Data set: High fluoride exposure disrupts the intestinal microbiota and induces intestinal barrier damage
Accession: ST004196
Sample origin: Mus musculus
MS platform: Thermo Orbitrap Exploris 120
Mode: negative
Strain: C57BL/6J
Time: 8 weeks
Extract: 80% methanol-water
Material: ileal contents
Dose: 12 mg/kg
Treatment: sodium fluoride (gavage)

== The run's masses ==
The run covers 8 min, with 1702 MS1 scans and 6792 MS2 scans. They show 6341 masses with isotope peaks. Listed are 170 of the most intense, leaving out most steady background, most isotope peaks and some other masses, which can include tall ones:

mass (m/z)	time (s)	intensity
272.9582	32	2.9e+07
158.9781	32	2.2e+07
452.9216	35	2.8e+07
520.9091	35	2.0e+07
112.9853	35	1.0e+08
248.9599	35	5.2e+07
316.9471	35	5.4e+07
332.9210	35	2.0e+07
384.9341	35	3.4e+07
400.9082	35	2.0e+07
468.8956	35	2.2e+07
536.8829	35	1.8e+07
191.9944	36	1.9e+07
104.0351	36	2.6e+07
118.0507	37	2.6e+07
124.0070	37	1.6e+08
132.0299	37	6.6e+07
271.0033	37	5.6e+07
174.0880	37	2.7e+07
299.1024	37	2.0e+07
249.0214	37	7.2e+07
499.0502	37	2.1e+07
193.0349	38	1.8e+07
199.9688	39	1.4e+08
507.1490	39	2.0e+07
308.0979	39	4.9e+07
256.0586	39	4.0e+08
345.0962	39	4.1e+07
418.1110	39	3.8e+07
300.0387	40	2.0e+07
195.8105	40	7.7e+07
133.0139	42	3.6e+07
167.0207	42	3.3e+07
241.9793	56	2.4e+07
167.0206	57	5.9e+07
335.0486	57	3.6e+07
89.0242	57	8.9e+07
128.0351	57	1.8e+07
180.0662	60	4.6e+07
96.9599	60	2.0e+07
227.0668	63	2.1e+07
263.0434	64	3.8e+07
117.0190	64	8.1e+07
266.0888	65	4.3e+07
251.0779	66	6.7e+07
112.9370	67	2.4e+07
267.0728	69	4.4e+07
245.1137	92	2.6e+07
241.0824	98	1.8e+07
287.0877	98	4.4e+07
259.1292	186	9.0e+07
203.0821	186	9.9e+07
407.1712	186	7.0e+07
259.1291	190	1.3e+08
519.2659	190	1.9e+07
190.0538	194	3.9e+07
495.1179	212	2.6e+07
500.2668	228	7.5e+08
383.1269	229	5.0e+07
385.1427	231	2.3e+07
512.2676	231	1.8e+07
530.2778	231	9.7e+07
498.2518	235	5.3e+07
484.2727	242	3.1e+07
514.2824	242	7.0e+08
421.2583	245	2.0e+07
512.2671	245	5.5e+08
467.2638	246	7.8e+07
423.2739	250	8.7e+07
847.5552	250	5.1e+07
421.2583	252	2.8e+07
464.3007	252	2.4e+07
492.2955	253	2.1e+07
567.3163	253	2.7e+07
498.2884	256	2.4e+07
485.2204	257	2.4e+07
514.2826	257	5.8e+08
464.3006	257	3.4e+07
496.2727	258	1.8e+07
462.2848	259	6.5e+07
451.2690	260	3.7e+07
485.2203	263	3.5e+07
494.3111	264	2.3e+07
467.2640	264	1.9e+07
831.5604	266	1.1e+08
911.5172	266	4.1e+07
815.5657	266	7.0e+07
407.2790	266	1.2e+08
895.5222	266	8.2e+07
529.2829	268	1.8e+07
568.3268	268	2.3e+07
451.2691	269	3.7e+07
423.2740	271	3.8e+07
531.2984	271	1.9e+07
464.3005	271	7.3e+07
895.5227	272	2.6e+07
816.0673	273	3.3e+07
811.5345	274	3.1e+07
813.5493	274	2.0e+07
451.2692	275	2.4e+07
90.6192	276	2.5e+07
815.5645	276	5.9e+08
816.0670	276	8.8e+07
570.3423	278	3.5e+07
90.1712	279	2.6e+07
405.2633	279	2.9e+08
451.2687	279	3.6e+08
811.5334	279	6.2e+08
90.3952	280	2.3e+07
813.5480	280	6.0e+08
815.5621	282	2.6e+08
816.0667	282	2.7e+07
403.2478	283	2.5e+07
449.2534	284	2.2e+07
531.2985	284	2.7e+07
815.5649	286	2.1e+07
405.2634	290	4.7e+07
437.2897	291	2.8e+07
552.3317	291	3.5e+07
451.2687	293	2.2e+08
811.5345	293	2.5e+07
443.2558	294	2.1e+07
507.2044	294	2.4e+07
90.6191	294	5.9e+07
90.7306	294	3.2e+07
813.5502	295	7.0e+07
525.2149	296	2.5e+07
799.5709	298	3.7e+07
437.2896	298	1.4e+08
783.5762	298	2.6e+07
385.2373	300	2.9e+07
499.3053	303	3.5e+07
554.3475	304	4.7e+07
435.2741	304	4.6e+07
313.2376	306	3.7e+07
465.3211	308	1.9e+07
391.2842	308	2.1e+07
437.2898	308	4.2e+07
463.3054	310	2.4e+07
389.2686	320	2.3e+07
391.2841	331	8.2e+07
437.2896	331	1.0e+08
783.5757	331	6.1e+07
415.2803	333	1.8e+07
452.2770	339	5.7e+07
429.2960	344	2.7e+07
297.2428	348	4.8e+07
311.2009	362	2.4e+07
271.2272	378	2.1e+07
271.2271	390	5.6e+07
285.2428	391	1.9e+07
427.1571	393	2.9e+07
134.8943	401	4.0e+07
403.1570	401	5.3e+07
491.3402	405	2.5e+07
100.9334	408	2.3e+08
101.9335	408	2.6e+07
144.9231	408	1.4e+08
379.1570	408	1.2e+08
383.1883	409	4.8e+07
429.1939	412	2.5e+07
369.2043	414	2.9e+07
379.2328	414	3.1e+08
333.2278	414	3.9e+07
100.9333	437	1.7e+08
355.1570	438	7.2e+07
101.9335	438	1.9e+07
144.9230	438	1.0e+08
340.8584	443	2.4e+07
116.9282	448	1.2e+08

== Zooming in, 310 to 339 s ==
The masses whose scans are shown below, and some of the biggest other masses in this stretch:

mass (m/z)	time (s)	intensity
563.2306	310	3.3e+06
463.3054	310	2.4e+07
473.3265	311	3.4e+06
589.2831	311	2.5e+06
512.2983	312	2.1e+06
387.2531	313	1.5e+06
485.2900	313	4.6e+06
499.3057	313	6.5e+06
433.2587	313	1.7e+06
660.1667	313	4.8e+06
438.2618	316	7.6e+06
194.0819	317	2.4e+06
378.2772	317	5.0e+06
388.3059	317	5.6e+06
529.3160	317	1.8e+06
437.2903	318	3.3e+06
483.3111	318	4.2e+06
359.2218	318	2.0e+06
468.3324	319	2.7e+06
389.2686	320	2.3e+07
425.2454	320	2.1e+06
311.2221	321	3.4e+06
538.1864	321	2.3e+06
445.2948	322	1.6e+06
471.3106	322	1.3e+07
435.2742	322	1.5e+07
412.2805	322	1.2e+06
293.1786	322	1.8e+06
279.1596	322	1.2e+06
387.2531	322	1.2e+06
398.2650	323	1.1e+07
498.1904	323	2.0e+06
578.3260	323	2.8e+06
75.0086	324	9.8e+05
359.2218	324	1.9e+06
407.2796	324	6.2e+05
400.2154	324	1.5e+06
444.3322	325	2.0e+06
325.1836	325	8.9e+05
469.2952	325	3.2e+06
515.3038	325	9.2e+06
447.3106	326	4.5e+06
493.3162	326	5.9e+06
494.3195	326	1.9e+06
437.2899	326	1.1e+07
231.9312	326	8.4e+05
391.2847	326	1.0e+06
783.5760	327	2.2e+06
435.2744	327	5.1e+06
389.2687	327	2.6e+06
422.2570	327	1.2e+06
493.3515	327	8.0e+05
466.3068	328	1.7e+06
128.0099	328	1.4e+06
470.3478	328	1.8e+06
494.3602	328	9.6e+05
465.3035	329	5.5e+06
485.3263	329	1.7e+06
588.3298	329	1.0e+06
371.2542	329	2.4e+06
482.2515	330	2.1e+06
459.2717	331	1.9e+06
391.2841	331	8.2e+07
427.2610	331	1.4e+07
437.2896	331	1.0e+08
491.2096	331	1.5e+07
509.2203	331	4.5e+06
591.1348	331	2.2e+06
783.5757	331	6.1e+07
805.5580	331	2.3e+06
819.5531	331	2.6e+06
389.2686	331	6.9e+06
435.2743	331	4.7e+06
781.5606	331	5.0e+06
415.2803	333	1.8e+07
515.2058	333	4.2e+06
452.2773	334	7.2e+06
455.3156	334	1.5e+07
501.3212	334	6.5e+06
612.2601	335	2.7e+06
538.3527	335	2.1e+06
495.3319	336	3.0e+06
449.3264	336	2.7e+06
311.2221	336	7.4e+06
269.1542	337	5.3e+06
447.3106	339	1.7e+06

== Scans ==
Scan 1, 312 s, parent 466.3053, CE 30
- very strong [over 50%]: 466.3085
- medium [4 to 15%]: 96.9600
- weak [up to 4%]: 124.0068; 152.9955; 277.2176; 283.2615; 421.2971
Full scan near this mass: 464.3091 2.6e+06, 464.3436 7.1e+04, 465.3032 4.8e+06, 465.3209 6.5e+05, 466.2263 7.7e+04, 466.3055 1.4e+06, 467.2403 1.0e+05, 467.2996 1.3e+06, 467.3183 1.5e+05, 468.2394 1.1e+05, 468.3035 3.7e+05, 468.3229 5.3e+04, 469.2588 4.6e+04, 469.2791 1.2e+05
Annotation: Tentatively cholesterol sulfate, CC(C)CCCC(C)C1CCC2C3CC=C4CC(OS(=O)(=O)O)CCC4(C)C3CCC12C or a related isomer (C27H46O4S, [M-H]-). The selected precursor is its M+1 isotope peak.

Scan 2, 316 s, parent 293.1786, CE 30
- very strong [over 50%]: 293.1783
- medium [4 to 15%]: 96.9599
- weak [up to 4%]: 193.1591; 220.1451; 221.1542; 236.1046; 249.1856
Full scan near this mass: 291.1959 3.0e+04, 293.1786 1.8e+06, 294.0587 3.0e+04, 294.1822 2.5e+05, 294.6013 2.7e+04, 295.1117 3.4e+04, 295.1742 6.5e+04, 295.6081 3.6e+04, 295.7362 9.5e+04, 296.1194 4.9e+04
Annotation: Tentatively Myristyl sulfate, CCCCCCCCCCCCCCOS(=O)(=O)O or a related isomer (C14H30O4S, [M-H]-). Class: Organic sulfuric acids and derivatives. This scan alone may not settle the call.
Peaks: 293.1783: C14H29O4S- precursor | 221.1542: C14H21O2- | 193.1591: C13H21O- | 96.9599: HO4S-

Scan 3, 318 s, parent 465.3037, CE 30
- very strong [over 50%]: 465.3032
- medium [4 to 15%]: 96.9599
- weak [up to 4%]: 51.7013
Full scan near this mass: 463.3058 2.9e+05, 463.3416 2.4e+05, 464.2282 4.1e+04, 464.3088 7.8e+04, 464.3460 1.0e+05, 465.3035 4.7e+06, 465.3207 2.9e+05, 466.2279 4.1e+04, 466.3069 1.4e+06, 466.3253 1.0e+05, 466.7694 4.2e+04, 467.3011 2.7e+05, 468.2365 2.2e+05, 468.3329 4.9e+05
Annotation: Likely cholesterol sulfate, CC(C)CCCC(C)C1CCC2C3CC=C4CC(OS(=O)(=O)O)CCC4(C)C3CCC12C or a close isomer (C27H46O4S, [M-H]-). Class: Steroids and steroid derivatives. This scan alone may not settle the call.
Peaks: 465.3032: C27H45O4S- precursor | 96.9599: HO4S-
Ranked candidates for C27H46O4S [M-H]-: cholesterol sulfate, CC(C)CCCC(C)C1CCC2C3CC=C4CC(OS(=O)(=O)O)CCC4(C)C3CCC12C: 0.45 | CC(CCC(C)(C)C)C1CCC2C3CC=C4CC(OS(=O)(=O)O)CCC4(C)C3CCC12C: 0.10 | CC(C)CCCC(C)C1CC2C3CC=C4CC(OS(=O)(=O)O)CCC4(C)C3CCC2(C)C1: 0.03 | not listed: 0.42

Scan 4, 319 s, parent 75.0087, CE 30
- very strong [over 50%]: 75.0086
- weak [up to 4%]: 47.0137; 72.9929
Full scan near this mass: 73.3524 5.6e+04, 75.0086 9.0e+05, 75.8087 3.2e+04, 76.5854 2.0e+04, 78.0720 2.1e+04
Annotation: The ion is C2H3O3-. This scan alone may not settle the call.

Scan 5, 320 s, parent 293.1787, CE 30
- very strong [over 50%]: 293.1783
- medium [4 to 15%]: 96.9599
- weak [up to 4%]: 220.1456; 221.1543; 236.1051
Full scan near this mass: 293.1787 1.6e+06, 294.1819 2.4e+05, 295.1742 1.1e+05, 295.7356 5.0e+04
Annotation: Tentatively Myristyl sulfate, CCCCCCCCCCCCCCOS(=O)(=O)O or a related isomer (C14H30O4S, [M-H]-).
Peaks: 293.1783: C14H29O4S- precursor | 221.1543: C14H21O2- | 96.9599: HO4S-

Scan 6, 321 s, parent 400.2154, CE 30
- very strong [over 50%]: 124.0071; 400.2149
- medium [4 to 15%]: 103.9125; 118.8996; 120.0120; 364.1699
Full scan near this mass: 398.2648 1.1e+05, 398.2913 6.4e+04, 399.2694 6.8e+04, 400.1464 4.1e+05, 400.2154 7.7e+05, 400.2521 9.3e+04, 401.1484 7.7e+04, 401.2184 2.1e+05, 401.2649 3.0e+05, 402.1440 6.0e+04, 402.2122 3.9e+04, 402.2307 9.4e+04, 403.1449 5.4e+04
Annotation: Tentative composition C20H34NO5S-. Class: Fatty Acyls.
Peaks: 400.2149: C20H34NO5S- precursor | 364.1699: C20H28O4S-• | 124.0071: C2H6NO3S- | 120.0120: C3H6NO2S-

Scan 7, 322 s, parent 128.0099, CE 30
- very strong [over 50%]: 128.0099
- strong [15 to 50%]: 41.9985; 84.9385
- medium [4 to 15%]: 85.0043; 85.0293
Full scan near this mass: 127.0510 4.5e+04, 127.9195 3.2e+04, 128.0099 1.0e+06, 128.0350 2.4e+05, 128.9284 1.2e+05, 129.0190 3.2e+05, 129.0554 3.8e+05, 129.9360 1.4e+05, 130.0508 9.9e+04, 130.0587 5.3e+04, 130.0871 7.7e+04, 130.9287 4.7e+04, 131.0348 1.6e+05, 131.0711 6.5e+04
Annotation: The ion is C3H2N3O3-.
Peaks: 128.0099: C3H2N3O3- precursor | 85.0043: C2HN2O2- (loss of HNCO) | 41.9985: CNO- (loss of C2H2N2O2)

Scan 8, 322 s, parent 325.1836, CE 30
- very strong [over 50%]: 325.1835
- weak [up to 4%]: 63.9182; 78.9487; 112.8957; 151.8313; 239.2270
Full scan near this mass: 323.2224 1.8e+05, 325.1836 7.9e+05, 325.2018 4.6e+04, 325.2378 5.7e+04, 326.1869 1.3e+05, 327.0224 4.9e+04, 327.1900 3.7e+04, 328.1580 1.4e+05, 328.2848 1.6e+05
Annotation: Tentative composition C18H29O3S-. This scan alone may not settle the call.

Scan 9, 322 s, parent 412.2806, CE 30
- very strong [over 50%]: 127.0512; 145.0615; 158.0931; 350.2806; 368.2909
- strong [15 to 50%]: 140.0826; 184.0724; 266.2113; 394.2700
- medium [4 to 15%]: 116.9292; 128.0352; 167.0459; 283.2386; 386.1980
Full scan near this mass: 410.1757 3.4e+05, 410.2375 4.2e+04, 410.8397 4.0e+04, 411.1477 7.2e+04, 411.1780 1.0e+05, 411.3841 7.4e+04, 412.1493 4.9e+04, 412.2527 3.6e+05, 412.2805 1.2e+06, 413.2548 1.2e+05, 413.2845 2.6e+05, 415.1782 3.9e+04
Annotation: Tentative composition C21H38N3O5-. This ion alone may not settle the call.
Peaks: 394.2700: C21H36N3O4- (loss of H2O) | 368.2909: C20H38N3O3- (loss of CO2) | 350.2806: C20H36N3O2- (loss of CH2O3) | 283.2386: C16H31N2O2- | 266.2113: C16H28NO2- | 184.0724: C7H10N3O3- | 167.0459: C7H7N2O3- | 158.0931: C6H12N3O2- | 145.0615: C5H9N2O3- | 140.0826: C6H10N3O- | 128.0352: C5H6NO3- | 127.0512: C5H7N2O2-

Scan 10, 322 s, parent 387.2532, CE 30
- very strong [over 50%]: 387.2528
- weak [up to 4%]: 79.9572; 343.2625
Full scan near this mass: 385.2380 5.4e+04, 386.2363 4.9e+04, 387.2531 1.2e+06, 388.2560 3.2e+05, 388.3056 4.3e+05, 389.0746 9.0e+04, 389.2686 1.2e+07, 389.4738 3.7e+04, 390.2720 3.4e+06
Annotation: Tentative composition C24H35O4-. This scan alone may not settle the call.
Peaks: 387.2528: C24H35O4- precursor | 343.2625: C23H35O2- (loss of CO2)

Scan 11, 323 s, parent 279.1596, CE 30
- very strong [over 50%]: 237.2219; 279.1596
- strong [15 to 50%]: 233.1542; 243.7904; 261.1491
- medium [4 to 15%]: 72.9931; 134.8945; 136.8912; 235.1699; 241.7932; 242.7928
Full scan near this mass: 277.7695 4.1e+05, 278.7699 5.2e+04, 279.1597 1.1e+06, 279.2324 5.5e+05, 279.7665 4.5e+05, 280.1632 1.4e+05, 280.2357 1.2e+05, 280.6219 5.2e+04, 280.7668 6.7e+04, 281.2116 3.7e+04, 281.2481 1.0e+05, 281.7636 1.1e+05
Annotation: The ion is C16H23O4-.

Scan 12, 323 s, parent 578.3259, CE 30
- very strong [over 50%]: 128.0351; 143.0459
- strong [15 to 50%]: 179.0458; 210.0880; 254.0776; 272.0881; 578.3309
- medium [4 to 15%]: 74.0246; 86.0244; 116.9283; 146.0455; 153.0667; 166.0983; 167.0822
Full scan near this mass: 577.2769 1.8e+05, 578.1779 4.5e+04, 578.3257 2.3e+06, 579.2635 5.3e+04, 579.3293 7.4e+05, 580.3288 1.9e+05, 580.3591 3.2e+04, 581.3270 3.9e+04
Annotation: Likely CC(C)=CCCC(C)=CCCC(C)=CCCC(C)=CCSCC(NC(=O)CCC(N)C(=O)O)C(=O)NCC(=O)O or a close isomer (C30H49N3O6S, [M-H]-).
Peaks: 578.3309: C30H48N3O6S- precursor | 272.0881: C10H14N3O6- | 254.0776: C10H12N3O5- | 210.0880: C9H12N3O3- | 179.0458: C8H7N2O3- | 167.0822: C8H11N2O2- | 166.0983: C8H12N3O- | 153.0667: C7H9N2O2- | 146.0455: C5H8NO4- | 143.0459: C5H7N2O3- | 128.0351: C5H6NO3- | 86.0244: C3H4NO2- | 74.0246: C2H4NO2-

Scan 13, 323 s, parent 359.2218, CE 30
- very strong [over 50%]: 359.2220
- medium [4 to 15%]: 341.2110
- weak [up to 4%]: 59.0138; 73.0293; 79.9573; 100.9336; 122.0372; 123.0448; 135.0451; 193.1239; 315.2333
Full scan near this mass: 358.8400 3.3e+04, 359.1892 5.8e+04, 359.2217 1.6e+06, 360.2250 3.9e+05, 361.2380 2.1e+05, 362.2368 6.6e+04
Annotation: Likely formula C22H32O4 ([M-H]-, ion C22H31O4-).
Peaks: 359.2220: C22H31O4- precursor | 341.2110: C22H29O3- (loss of H2O) | 193.1239: C12H17O2- | 135.0451: C8H7O2- | 123.0448: C7H7O2- | 122.0372: C7H6O2-• | 73.0293: C3H5O2- | 59.0138: C2H3O2-

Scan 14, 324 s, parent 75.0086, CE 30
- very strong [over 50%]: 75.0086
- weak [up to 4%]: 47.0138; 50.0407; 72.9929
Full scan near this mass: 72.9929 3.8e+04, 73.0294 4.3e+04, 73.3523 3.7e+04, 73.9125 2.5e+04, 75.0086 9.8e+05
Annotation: The ion is C2H3O3-. May be an in-source fragment.

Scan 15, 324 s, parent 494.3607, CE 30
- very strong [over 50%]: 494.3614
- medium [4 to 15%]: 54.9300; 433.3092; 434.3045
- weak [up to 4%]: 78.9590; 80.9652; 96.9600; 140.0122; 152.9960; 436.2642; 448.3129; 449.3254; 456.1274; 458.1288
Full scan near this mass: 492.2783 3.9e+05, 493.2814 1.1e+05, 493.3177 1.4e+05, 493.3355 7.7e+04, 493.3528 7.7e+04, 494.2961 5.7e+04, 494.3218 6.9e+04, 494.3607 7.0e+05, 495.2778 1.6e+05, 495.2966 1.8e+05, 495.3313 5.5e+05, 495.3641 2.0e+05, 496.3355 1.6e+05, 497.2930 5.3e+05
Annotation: Likely the lipid LPE O-20:0 (C25H54NO6P, [M-H]-).

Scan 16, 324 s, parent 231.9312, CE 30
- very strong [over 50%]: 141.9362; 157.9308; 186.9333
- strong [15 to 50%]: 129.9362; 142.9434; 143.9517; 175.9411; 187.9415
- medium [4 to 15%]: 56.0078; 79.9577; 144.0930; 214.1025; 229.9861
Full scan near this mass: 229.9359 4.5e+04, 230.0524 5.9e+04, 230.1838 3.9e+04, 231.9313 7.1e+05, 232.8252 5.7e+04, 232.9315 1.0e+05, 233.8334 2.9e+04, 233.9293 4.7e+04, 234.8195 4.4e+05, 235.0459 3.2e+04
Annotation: Reads as inorganic or metal-containing ion.

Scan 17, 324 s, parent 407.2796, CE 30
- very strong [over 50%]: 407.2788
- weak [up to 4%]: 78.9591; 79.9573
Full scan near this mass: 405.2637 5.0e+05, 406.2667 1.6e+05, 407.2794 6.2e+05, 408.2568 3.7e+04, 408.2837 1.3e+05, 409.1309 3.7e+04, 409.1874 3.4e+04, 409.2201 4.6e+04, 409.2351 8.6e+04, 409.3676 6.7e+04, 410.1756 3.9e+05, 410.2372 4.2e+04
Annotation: Tentative composition C24H39O5-. This scan alone may not settle the call.

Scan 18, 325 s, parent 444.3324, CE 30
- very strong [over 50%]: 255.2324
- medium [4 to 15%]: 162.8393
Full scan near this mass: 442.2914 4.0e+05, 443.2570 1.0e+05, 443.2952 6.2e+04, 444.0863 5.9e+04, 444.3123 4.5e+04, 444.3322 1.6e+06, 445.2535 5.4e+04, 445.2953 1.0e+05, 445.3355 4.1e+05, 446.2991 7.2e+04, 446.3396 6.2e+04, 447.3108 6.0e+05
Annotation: Likely formula C23H45NO4 ([M+HCOO]-, ion C24H46NO6-).
Peaks: 255.2324: C16H31O2-

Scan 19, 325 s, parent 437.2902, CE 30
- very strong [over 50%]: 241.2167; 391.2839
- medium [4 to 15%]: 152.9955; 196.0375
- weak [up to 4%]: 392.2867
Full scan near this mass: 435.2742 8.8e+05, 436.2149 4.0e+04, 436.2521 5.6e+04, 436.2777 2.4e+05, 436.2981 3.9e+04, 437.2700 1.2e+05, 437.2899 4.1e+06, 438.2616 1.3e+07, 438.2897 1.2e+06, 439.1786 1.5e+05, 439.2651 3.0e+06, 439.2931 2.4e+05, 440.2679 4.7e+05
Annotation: The ion is C25H41O6-.
Peaks: 391.2839: C24H39O4- (loss of CH2O2) | 241.2167: C15H29O2-

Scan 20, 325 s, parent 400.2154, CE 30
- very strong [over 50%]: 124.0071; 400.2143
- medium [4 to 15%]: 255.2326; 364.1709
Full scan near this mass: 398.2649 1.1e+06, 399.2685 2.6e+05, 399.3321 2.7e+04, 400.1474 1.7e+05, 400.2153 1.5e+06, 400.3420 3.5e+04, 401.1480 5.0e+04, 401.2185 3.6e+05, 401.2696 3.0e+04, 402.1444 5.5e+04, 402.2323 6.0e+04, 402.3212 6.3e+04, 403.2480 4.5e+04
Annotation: Tentative composition C20H34NO5S-.
Peaks: 400.2143: C20H34NO5S- precursor | 255.2326: C16H31O2- | 124.0071: C2H6NO3S-

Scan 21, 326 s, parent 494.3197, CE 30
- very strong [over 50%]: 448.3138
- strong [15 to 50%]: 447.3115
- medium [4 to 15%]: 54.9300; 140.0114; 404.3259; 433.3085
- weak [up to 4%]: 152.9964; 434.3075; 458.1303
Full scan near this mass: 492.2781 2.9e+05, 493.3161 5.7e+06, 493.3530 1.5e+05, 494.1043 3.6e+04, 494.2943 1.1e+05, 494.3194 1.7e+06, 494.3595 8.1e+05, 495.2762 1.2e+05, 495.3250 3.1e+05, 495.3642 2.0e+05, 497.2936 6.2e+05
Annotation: The ion is C28H45O7-. The selected precursor is its M+1 isotope peak.

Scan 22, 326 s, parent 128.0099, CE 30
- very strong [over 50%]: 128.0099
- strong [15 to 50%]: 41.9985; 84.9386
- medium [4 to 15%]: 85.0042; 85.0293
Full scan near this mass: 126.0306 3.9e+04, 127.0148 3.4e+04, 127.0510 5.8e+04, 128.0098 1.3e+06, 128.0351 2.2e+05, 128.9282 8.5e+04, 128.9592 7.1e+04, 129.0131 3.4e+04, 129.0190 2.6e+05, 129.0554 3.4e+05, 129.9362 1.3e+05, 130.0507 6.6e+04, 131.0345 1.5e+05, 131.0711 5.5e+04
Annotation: The ion is C3H2N3O3-.
Peaks: 128.0099: C3H2N3O3- precursor | 85.0042: C2HN2O2- (loss of HNCO) | 41.9985: CNO- (loss of C2H2N2O2)

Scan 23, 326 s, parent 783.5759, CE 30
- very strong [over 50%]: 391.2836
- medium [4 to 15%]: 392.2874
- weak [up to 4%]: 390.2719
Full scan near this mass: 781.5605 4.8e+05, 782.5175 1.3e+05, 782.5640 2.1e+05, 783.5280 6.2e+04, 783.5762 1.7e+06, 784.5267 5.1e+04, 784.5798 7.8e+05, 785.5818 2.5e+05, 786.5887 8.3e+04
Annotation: Elutes with scan 19, and the two masses fit one molecule, C24H40O4, as [M+HCOO]- there and [2M-H]- here. So this ion is probably C48H79O8-.
Peaks: 391.2836: C24H39O4-

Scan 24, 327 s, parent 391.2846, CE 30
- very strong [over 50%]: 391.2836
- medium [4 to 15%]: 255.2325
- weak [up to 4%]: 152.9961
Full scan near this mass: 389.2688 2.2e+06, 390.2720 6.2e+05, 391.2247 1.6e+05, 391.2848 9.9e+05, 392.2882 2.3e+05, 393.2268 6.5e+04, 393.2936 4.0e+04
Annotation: Appears at about the same time as scan 19, and together they fit one molecule, C24H40O4, as [M+HCOO]- there and [M-H]- here. The ion is then C24H39O4-.
Peaks: 391.2836: C24H39O4- precursor | 255.2325: C16H31O2-

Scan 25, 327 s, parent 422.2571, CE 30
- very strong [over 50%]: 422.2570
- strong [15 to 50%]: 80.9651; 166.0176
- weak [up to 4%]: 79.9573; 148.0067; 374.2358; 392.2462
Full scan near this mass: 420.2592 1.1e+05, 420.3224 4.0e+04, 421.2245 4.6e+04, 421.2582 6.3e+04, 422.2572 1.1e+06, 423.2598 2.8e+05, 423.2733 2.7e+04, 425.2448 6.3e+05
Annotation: The ion is C20H40NO6S-.
Peaks: 422.2570: C20H40NO6S- precursor | 392.2462: C19H38NO5S- (loss of CH2O) | 374.2358: C19H36NO4S- (loss of CH4O2) | 166.0176: C4H8NO4S- | 80.9651: HO3S-

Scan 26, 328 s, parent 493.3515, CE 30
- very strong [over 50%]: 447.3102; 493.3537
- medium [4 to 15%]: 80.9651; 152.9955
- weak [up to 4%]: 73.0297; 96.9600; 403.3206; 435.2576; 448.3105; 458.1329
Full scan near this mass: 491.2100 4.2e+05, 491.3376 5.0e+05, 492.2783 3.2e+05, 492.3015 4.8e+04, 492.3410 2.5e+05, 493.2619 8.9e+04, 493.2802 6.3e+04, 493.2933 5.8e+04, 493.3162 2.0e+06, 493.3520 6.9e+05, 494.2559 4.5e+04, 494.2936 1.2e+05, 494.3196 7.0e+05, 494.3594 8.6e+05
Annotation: Mass differences fit C2H6O to 447.3102. The spectrum may be mixed.

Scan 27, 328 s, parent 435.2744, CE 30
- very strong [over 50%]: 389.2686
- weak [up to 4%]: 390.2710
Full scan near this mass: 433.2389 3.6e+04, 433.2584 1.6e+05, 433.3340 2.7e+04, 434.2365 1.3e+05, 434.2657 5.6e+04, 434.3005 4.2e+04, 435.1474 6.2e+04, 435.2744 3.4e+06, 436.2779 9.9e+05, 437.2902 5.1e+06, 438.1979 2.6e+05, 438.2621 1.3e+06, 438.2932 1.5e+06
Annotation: The ion is C25H39O6-. Class: Steroids and steroid derivatives.
Peaks: 389.2686: C24H37O4- (loss of CH2O2)

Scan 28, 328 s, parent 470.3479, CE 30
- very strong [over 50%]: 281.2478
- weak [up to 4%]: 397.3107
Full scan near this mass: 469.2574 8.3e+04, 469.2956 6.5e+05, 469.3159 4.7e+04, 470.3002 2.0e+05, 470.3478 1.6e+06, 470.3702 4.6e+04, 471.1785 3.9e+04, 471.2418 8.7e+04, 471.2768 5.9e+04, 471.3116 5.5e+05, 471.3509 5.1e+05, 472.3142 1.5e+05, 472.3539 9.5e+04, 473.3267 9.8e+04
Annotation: Candidate ion formulas, none certain: C26H48NO6- 0.87.

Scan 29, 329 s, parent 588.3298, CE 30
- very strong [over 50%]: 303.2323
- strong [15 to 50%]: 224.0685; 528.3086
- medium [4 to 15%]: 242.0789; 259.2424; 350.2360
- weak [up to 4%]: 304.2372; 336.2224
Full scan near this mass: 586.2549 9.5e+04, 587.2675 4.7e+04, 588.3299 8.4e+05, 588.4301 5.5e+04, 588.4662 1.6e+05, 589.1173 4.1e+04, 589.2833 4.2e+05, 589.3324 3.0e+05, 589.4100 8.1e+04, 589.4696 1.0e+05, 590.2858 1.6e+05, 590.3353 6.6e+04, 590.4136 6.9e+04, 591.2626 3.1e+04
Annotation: Fragments are those of a lysophosphatidylcholine. Mass fits LPC 20:4, C28H50NO7P, as [M+HCOO]-. Double-bond position and branching are not determined.
Peaks: 528.3086: C27H47NO7P- (loss of C2H4O2) | 303.2323: C20H31O2- | 259.2424: C19H31- | 242.0789: C7H17NO6P- | 224.0685: C7H15NO5P-

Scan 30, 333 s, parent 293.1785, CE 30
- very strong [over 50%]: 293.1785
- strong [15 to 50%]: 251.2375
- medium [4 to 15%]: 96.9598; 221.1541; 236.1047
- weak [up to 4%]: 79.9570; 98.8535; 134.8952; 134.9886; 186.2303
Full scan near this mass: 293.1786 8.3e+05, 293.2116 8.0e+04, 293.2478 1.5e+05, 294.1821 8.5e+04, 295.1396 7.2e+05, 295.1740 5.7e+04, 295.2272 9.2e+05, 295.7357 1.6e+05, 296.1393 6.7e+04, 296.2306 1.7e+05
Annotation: The ion is C14H29O4S-.

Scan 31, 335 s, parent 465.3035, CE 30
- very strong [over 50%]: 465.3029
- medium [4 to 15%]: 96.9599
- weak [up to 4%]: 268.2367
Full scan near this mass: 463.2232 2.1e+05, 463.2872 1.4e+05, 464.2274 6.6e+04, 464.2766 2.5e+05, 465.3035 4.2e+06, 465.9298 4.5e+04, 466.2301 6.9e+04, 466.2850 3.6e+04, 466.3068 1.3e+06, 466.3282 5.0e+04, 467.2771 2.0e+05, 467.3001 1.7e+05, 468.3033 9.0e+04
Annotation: Likely cholesterol sulfate, CC(C)CCCC(C)C1CCC2C3CC=C4CC(OS(=O)(=O)O)CCC4(C)C3CCC12C or a close isomer (C27H46O4S, [M-H]-). This scan alone may not settle the call.
Peaks: 465.3029: C27H45O4S- precursor | 96.9599: HO4S-
Ranked candidates for C27H46O4S [M-H]-: cholesterol sulfate, CC(C)CCCC(C)C1CCC2C3CC=C4CC(OS(=O)(=O)O)CCC4(C)C3CCC12C: 0.28 | not listed: 0.72

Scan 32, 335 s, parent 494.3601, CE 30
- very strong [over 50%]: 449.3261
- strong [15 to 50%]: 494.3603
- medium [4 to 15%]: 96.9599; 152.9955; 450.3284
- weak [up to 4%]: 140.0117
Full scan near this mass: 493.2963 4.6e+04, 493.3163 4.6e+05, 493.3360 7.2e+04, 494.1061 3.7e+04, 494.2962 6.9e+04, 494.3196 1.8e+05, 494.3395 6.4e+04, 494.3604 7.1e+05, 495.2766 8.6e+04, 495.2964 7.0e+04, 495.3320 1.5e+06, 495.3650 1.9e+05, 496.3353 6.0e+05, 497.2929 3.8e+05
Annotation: Tentatively the lipid LPE O-20:0 (C25H54NO6P, [M-H]-).
Peaks: 494.3603: C25H53NO6P- precursor | 152.9955: C3H6O5P-

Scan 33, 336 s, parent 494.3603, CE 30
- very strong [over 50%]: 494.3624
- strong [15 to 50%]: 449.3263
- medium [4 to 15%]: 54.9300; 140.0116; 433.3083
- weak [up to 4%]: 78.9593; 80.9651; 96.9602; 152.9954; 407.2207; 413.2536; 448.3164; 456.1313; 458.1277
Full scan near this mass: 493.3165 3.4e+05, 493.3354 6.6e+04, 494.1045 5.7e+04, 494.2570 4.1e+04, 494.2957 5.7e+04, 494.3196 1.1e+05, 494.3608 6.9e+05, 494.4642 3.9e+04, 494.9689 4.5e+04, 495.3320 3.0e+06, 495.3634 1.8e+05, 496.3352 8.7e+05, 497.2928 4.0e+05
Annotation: Tentatively the lipid LPE O-20:0 (C25H54NO6P, [M-H]-).
Peaks: 494.3624: C25H53NO6P- precursor | 433.3083: C23H46O5P- (loss of C2H7NO) | 152.9954: C3H6O5P- | 140.0116: C2H7NO4P- | 78.9593: O3P-

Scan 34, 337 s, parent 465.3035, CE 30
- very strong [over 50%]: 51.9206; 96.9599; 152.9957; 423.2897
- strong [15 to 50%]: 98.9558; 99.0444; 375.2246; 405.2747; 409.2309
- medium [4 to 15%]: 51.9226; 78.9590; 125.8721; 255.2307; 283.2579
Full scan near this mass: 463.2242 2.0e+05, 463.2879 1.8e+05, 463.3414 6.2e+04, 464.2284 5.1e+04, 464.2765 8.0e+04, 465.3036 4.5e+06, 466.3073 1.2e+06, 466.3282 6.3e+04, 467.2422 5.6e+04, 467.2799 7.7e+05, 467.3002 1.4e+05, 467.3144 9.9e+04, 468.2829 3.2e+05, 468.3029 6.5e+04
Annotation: The ion is C27H45O4S-. This scan alone may not settle the call. Much of the strong signal is not assigned to this ion.

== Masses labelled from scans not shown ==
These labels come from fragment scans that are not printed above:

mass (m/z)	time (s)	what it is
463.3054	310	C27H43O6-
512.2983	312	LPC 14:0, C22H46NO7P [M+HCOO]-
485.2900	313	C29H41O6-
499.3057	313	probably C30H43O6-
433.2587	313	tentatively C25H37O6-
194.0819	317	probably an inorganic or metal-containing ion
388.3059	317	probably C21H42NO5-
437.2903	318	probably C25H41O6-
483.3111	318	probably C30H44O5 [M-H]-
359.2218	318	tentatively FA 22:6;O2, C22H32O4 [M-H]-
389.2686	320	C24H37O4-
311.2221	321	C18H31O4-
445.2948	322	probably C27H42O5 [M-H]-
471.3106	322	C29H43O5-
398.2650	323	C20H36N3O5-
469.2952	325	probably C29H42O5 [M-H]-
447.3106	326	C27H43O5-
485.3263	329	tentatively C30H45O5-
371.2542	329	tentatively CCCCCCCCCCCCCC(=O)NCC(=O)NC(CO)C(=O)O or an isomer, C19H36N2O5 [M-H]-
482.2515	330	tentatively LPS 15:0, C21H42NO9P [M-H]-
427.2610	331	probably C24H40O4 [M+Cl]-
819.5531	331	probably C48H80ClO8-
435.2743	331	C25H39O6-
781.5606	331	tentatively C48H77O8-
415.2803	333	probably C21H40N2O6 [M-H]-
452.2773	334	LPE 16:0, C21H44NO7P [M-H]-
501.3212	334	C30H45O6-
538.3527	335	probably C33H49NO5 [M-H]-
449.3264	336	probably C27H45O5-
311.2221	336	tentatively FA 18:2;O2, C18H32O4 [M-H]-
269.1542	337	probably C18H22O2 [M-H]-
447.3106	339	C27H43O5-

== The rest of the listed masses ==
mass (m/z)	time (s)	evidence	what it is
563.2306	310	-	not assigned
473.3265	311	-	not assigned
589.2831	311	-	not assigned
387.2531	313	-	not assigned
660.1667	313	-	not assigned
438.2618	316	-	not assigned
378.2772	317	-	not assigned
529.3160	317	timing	probably [M+HCOO]- of the molecule that gives 483.3111 (C30H44O5)
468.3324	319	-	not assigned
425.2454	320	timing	probably [M+Cl]- of the molecule that gives 389.2686 (C24H38O4)
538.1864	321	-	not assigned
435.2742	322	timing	probably [M+HCOO]- of the molecule that gives 389.2686 (C24H38O4)
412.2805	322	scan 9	tentatively C21H38N3O5-
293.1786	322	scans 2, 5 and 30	tentatively Myristyl sulfate or an isomer, C14H30O4S [M-H]-, usually a lab contaminant
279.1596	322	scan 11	probably C16H23O4-
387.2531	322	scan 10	tentatively C24H35O4-
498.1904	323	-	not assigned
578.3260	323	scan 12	likely CC(C)=CCCC(C)=CCCC(C)=CCCC(C)=CCSCC(NC(=O)CCC(N)C(=O)O)C(=O)NCC(=O)O or an isomer, C30H49N3O6S [M-H]-
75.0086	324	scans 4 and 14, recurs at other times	probably C2H3O3- (perhaps background, or a peak's tail)
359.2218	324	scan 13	probably C22H32O4 [M-H]-
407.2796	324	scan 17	tentatively C24H39O5-
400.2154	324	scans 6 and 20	tentatively C20H34NO5S-
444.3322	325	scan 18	probably C23H45NO4 [M+HCOO]-
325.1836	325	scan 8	tentatively C18H29O3S-
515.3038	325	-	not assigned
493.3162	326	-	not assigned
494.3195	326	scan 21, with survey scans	probably an isotope peak of 493.3162
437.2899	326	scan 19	C25H41O6-, which with 391.2847 and 783.5760 fits [M+HCOO]- of C24H40O4
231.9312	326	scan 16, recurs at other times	probably an inorganic or metal-containing ion (perhaps background, or a peak's tail)
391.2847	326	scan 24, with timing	probably [M-H]- of the molecule that gives 437.2899 (C24H40O4)
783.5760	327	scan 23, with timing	probably [2M-H]- of the molecule that gives 437.2899 (C24H40O4)
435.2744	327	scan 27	C25H39O6-
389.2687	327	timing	probably an in-source fragment of the molecule that gives 435.2744 (C25H39O6-)
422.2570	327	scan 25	C20H40NO6S-
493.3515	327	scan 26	not assigned
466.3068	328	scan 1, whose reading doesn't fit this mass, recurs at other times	not assigned (perhaps background, or a peak's tail)
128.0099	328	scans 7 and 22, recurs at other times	C3H2N3O3- (perhaps background, or a peak's tail)
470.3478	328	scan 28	not assigned
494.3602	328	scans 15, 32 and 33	likely LPE O-20:0, C25H54NO6P [M-H]-
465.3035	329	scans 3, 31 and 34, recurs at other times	likely cholesterol sulfate or an isomer, C27H46O4S [M-H]- (perhaps background, or a peak's tail)
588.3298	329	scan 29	LPC 20:4, C28H50NO7P [M+HCOO]-
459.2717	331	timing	probably [M-H+HCOONa]- of the molecule that gives 427.2610 (C24H40O4)
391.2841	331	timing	probably [M-H]- of the molecule that gives 427.2610 (C24H40O4)
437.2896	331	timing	probably [M+HCOO]- of the molecule that gives 427.2610 (C24H40O4)
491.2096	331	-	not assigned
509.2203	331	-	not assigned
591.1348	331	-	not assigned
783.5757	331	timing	probably [2M-H]- of the molecule that gives 427.2610 (C24H40O4)
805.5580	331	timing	probably [2M+Na-2H]- of the molecule that gives 427.2610 (C24H40O4)
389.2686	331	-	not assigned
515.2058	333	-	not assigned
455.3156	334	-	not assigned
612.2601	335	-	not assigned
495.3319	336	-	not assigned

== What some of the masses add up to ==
- At 318 s, 2 masses probably come from one molecule, C30H44O5: 483.3111 [M-H]- and 529.3160 [M+HCOO]-.
- At 320 s, 3 masses probably come from one molecule, C24H38O4: 389.2686 [M-H]-, 435.2742 [M+HCOO]- and 425.2454 [M+Cl]-.
- At 326 s, 3 masses probably come from one molecule, C24H40O4: 437.2899 [M+HCOO]-, 391.2847 [M-H]- and 783.5760 [2M-H]-.
- At 331 s, 6 masses probably come from one molecule, C24H40O4: 427.2610 [M+Cl]-, 391.2841 [M-H]-, 437.2896 [M+HCOO]-, 459.2717 [M-H+HCOONa]-, 783.5757 [2M-H]- and 805.5580 [2M+Na-2H]-.